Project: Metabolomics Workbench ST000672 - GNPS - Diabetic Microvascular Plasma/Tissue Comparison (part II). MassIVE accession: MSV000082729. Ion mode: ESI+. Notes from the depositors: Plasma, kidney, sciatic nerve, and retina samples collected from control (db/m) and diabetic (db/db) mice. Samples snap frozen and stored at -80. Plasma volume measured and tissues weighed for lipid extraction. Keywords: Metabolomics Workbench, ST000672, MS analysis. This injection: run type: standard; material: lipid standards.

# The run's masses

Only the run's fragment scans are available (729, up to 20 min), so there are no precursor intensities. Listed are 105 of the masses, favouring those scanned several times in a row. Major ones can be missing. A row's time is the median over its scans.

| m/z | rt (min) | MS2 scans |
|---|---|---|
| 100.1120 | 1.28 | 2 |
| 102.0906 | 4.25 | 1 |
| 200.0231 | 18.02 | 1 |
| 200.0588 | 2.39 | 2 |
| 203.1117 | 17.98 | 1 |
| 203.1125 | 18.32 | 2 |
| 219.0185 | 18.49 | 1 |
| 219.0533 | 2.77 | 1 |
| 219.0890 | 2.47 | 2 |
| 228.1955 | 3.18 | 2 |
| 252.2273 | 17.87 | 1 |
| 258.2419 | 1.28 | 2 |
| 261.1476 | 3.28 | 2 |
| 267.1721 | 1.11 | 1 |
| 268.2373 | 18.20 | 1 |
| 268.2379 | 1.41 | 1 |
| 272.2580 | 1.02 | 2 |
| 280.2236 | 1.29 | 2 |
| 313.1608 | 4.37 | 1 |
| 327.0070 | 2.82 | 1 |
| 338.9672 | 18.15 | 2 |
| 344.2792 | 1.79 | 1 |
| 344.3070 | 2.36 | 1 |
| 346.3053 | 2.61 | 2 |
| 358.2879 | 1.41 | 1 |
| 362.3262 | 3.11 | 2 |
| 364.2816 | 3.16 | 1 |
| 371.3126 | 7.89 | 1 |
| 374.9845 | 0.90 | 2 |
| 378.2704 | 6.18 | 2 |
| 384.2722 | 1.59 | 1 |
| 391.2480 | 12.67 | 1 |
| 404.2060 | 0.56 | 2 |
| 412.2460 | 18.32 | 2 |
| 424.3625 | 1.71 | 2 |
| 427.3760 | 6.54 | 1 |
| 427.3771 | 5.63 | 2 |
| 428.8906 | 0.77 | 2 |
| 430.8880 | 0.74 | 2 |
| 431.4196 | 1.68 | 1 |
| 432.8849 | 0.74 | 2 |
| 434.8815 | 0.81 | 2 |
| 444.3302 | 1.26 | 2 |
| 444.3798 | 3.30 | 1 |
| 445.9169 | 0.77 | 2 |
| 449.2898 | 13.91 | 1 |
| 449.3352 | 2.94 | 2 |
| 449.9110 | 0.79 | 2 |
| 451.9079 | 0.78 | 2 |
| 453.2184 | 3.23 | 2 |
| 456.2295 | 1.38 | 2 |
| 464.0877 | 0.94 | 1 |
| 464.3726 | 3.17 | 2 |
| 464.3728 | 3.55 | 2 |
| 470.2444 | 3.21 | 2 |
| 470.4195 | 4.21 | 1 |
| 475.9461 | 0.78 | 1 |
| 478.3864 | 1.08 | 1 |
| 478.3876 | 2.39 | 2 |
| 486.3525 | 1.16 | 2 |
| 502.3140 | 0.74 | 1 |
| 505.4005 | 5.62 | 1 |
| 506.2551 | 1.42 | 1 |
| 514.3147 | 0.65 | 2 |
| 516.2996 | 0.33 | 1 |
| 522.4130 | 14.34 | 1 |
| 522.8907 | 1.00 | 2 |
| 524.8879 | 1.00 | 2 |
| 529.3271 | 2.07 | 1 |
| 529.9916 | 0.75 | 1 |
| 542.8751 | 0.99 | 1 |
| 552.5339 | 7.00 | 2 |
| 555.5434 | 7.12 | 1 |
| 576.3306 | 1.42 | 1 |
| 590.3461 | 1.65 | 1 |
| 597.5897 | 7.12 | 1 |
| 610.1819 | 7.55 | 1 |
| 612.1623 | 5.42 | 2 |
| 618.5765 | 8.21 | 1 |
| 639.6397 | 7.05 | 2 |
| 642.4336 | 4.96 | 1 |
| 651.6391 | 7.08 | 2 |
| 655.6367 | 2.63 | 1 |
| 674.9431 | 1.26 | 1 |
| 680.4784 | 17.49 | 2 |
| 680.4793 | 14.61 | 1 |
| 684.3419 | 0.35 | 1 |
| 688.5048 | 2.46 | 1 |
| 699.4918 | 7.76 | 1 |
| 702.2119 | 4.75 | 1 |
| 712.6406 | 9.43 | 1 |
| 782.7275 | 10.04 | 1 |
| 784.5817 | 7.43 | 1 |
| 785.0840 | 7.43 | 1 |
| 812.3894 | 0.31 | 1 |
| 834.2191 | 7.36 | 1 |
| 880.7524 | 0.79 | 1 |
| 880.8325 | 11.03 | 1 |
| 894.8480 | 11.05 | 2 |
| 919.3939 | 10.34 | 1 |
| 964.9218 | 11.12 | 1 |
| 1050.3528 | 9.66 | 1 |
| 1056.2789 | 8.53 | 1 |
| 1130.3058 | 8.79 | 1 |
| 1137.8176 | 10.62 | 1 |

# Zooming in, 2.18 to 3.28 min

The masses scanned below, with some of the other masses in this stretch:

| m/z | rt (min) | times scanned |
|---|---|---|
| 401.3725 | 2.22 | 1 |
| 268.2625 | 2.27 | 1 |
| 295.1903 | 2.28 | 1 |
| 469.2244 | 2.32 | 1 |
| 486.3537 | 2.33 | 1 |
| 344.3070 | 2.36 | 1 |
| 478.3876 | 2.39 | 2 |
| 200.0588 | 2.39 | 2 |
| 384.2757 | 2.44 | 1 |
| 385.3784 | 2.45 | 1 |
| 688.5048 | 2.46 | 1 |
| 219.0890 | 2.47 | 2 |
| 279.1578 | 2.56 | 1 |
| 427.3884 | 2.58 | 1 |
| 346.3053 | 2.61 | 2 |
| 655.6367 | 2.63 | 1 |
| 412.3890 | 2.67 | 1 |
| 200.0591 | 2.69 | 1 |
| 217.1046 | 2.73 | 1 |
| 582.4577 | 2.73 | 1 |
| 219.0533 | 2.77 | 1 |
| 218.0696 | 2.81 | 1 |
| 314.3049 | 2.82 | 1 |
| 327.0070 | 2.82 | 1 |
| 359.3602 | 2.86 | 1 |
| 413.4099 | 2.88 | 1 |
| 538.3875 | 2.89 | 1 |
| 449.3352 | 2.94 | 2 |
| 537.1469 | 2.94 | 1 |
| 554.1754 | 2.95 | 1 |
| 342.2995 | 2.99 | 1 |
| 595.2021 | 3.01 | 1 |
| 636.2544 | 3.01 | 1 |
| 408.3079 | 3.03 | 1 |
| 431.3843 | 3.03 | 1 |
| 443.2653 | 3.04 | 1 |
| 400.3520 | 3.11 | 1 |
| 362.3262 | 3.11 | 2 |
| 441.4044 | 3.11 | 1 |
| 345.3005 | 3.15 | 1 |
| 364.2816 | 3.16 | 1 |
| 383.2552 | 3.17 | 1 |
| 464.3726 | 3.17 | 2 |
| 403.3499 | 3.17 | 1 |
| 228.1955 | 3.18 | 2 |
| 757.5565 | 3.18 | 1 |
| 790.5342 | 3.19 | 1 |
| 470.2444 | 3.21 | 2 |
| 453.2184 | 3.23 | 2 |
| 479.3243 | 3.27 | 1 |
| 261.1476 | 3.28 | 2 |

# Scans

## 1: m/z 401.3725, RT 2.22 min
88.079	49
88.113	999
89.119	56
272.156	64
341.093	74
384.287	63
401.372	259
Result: By mass alone: 88.113 C5H14N+. Candidate ion formulas, none certain: C23H49N2O3+ 0.22. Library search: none.

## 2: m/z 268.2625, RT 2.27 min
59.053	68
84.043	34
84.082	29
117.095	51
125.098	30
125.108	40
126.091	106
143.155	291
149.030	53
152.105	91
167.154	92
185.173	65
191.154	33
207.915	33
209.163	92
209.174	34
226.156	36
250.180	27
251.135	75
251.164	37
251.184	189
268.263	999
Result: Ion formula probably C17H34NO+. Another ion of the same compound would help confirm this.

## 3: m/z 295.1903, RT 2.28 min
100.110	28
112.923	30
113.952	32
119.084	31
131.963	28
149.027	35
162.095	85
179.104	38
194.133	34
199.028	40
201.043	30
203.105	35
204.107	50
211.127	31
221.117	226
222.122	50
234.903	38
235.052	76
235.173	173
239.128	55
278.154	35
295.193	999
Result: Precursor loses C4H8 to 239.128. Formula: undetermined. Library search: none.

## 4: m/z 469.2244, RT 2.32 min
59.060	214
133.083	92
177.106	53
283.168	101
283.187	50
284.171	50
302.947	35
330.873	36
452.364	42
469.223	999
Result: Ion formula probably C26H34N2O4P+. Another ion of the same compound would help confirm this.

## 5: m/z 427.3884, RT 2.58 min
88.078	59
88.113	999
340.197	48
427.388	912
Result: By mass alone: 88.113 C5H14N+. Candidate ion formulas, none certain: C25H51N2O3+ 0.51. The first would be C25H50N2O3 as [M+H]+. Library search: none.

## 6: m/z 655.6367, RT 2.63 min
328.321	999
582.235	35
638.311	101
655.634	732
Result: The ion is C40H83N2O4+. Confidence 0.94.
Annotated peaks: m/z 328.321 C20H42NO2+ | m/z 655.634 C40H83N2O4+ precursor

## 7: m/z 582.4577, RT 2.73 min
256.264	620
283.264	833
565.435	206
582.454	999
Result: The ion is C30H64NO9+. Confidence 0.93. Class: Fatty Acyls. A better scan would help confirm this.
Annotated peaks: m/z 256.264 C16H34NO+ | m/z 283.264 C18H35O2+ | m/z 565.435 C30H61O9+ | m/z 582.454 C30H64NO9+ precursor

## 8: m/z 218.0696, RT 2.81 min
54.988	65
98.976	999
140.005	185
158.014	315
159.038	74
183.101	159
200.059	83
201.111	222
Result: Likely calcium adduct ion: CaC7H16NO4+. Confidence 0.62.

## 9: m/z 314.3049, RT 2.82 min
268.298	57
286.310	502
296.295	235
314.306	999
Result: The ion is C19H40NO2+. Confidence 0.99.
Annotated peaks: m/z 268.298 C18H38N+ | m/z 286.310 C18H40NO+ | m/z 296.295 C19H38NO+ | m/z 314.306 C19H40NO2+ precursor

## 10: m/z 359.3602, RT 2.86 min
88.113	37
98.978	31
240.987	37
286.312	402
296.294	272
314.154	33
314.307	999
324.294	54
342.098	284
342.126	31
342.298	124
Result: Candidate ion formulas, none certain: C21H47N2O2+ 0.12. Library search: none.

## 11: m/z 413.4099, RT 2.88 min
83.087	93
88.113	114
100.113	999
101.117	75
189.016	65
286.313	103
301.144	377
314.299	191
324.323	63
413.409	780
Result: By mass alone: 100.113 C6H14N+, 88.113 C5H14N+, 83.087 C6H11+. Formula: undetermined. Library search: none.

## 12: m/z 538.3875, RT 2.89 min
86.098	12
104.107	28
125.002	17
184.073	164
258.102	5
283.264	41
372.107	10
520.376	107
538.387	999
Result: Lipid: LPC 19:0 (C27H56NO7P, [M+H]+).
Annotated peaks: m/z 86.098 C5H12N+ | m/z 104.107 C5H14NO+ | m/z 184.073 C5H15NO4P+ | m/z 283.264 C18H35O2+ | m/z 520.376 C27H55NO6P+ | m/z 538.387 C27H57NO7P+ precursor

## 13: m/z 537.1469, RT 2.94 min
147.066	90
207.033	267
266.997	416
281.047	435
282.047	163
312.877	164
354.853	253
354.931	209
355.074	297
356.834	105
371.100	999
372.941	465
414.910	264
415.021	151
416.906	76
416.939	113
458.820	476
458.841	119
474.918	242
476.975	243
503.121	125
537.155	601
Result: Likely siloxane background ion. A better scan would help confirm this. Confidence 0.93.

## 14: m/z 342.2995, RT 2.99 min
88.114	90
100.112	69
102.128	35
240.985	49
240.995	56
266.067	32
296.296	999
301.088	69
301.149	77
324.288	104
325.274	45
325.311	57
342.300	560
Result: C20H40NO3+; most likely C20H39NO3 as [M+H]+. No structure assigned. Confidence 0.75.
Annotated peaks: m/z 100.112 C6H14N+ | m/z 296.296 C19H38NO+ | m/z 324.288 C20H38NO2+ | m/z 325.274 C20H37O3+ | m/z 342.300 C20H40NO3+ precursor

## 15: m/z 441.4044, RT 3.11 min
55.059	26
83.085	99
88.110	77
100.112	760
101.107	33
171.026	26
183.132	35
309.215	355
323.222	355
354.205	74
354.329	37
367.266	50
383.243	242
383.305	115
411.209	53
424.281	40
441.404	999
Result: By mass alone: 100.112 C6H14N+, 83.085 C6H11+. Formula: undetermined. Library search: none.

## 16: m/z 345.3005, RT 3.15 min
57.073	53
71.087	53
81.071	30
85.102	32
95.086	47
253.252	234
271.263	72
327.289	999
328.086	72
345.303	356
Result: The ion is C20H41O4+. Confidence 1.00. Class: Glycerolipids.
Annotated peaks: m/z 71.087 C5H11+ | m/z 95.086 C7H11+ | m/z 253.252 C17H33O+ | m/z 271.263 C17H35O2+ | m/z 327.289 C20H39O3+ | m/z 345.303 C20H41O4+ precursor

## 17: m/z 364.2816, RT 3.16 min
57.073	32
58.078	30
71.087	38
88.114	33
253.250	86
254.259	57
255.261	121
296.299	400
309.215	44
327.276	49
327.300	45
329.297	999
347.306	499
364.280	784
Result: Ion formula probably C20H39NNaO3+. Another ion of the same compound would help confirm this. Much of the strong signal is not assigned to this ion.

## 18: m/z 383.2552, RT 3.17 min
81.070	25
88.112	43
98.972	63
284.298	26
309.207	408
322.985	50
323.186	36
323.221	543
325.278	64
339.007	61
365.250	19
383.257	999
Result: The ion is C20H40KO4+. Another ion of the same compound would help confirm this.

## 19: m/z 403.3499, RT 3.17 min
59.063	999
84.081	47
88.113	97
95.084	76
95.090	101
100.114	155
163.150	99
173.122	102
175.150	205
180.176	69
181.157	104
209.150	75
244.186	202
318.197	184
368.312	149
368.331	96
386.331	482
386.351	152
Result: Precursor loses H2O + NH3 to 368.312. By mass alone: 163.150 C12H19+, 88.113 C5H14N+. Formula: undetermined. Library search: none.

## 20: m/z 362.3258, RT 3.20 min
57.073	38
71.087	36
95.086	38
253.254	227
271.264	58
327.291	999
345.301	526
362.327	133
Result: Probably MG 17:0, C20H40O4, as [M+NH4]+. Confidence 0.83.
Annotated peaks: m/z 253.254 C17H33O+ | m/z 271.264 C17H35O2+ | m/z 327.291 C20H39O3+ | m/z 345.301 C20H41O4+ | m/z 362.327 C20H44NO4+ precursor

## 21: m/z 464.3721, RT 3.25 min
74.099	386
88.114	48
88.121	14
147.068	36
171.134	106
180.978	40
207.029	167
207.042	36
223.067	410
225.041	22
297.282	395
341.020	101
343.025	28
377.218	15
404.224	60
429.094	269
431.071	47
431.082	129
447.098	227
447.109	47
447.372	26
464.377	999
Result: Likely siloxane background ion. Confidence 0.95.

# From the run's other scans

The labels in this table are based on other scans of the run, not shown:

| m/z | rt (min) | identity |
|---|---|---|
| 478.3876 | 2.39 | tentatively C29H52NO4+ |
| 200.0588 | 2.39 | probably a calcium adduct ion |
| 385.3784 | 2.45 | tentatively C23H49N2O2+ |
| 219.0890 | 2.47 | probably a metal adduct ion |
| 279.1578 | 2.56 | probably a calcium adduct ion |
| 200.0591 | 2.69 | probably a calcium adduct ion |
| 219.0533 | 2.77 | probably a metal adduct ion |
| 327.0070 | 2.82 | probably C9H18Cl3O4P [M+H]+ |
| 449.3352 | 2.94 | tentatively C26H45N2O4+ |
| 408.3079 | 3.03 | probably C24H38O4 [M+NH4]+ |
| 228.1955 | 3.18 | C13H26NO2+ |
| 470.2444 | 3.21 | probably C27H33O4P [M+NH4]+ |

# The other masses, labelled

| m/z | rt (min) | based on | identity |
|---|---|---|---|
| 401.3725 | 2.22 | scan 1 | unknown |
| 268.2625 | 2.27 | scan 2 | tentatively C17H34NO+ |
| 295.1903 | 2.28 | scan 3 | unknown |
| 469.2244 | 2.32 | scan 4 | tentatively C26H34N2O4P+ |
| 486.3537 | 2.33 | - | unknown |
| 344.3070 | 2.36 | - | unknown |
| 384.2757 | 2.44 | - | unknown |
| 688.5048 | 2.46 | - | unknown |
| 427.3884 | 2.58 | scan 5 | unknown |
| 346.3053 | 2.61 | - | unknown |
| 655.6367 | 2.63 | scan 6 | C40H83N2O4+ |
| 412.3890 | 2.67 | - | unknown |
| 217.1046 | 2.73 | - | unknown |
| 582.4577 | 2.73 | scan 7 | probably C30H64NO9+ |
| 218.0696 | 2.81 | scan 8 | probably a calcium adduct ion |
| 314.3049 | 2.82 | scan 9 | C19H40NO2+ |
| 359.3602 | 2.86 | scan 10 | unknown |
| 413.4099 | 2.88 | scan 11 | unknown |
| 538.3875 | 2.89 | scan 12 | LPC 19:0, C27H56NO7P [M+H]+ |
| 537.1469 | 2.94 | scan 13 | probably a siloxane background ion |
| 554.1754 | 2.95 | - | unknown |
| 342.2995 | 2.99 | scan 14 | probably C20H39NO3 [M+H]+ |
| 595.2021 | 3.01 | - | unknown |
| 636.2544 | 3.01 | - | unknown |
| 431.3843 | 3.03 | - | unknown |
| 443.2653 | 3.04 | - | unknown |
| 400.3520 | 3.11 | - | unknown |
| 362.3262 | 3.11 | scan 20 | likely MG 17:0, C20H40O4 [M+NH4]+ |
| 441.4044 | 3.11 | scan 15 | unknown |
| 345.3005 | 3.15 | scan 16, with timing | probably [M+H]+ of the molecule that gives 362.3262 (likely MG 17:0) |
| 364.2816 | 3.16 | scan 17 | tentatively C20H39NNaO3+ (the spectrum may be mixed) |
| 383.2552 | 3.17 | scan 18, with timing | probably [M+K]+ of the molecule that gives 362.3262 (likely MG 17:0) |
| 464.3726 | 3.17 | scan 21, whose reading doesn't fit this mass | unknown |
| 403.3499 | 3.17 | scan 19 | unknown |
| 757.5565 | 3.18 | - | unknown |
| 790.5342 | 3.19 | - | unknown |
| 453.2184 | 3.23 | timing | probably [M+H]+ of the molecule that gives 470.2444 (C27H33O4P) |
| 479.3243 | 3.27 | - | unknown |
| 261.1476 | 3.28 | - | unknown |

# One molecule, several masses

- At 3.11 min, 3 masses probably come from one molecule, likely MG 17:0 (C20H40O4): 362.3262 [M+NH4]+, 345.3005 [M+H]+ and 383.2552 [M+K]+.
- At 3.21 min, 2 masses probably come from one molecule, C27H33O4P: 470.2444 [M+NH4]+ and 453.2184 [M+H]+.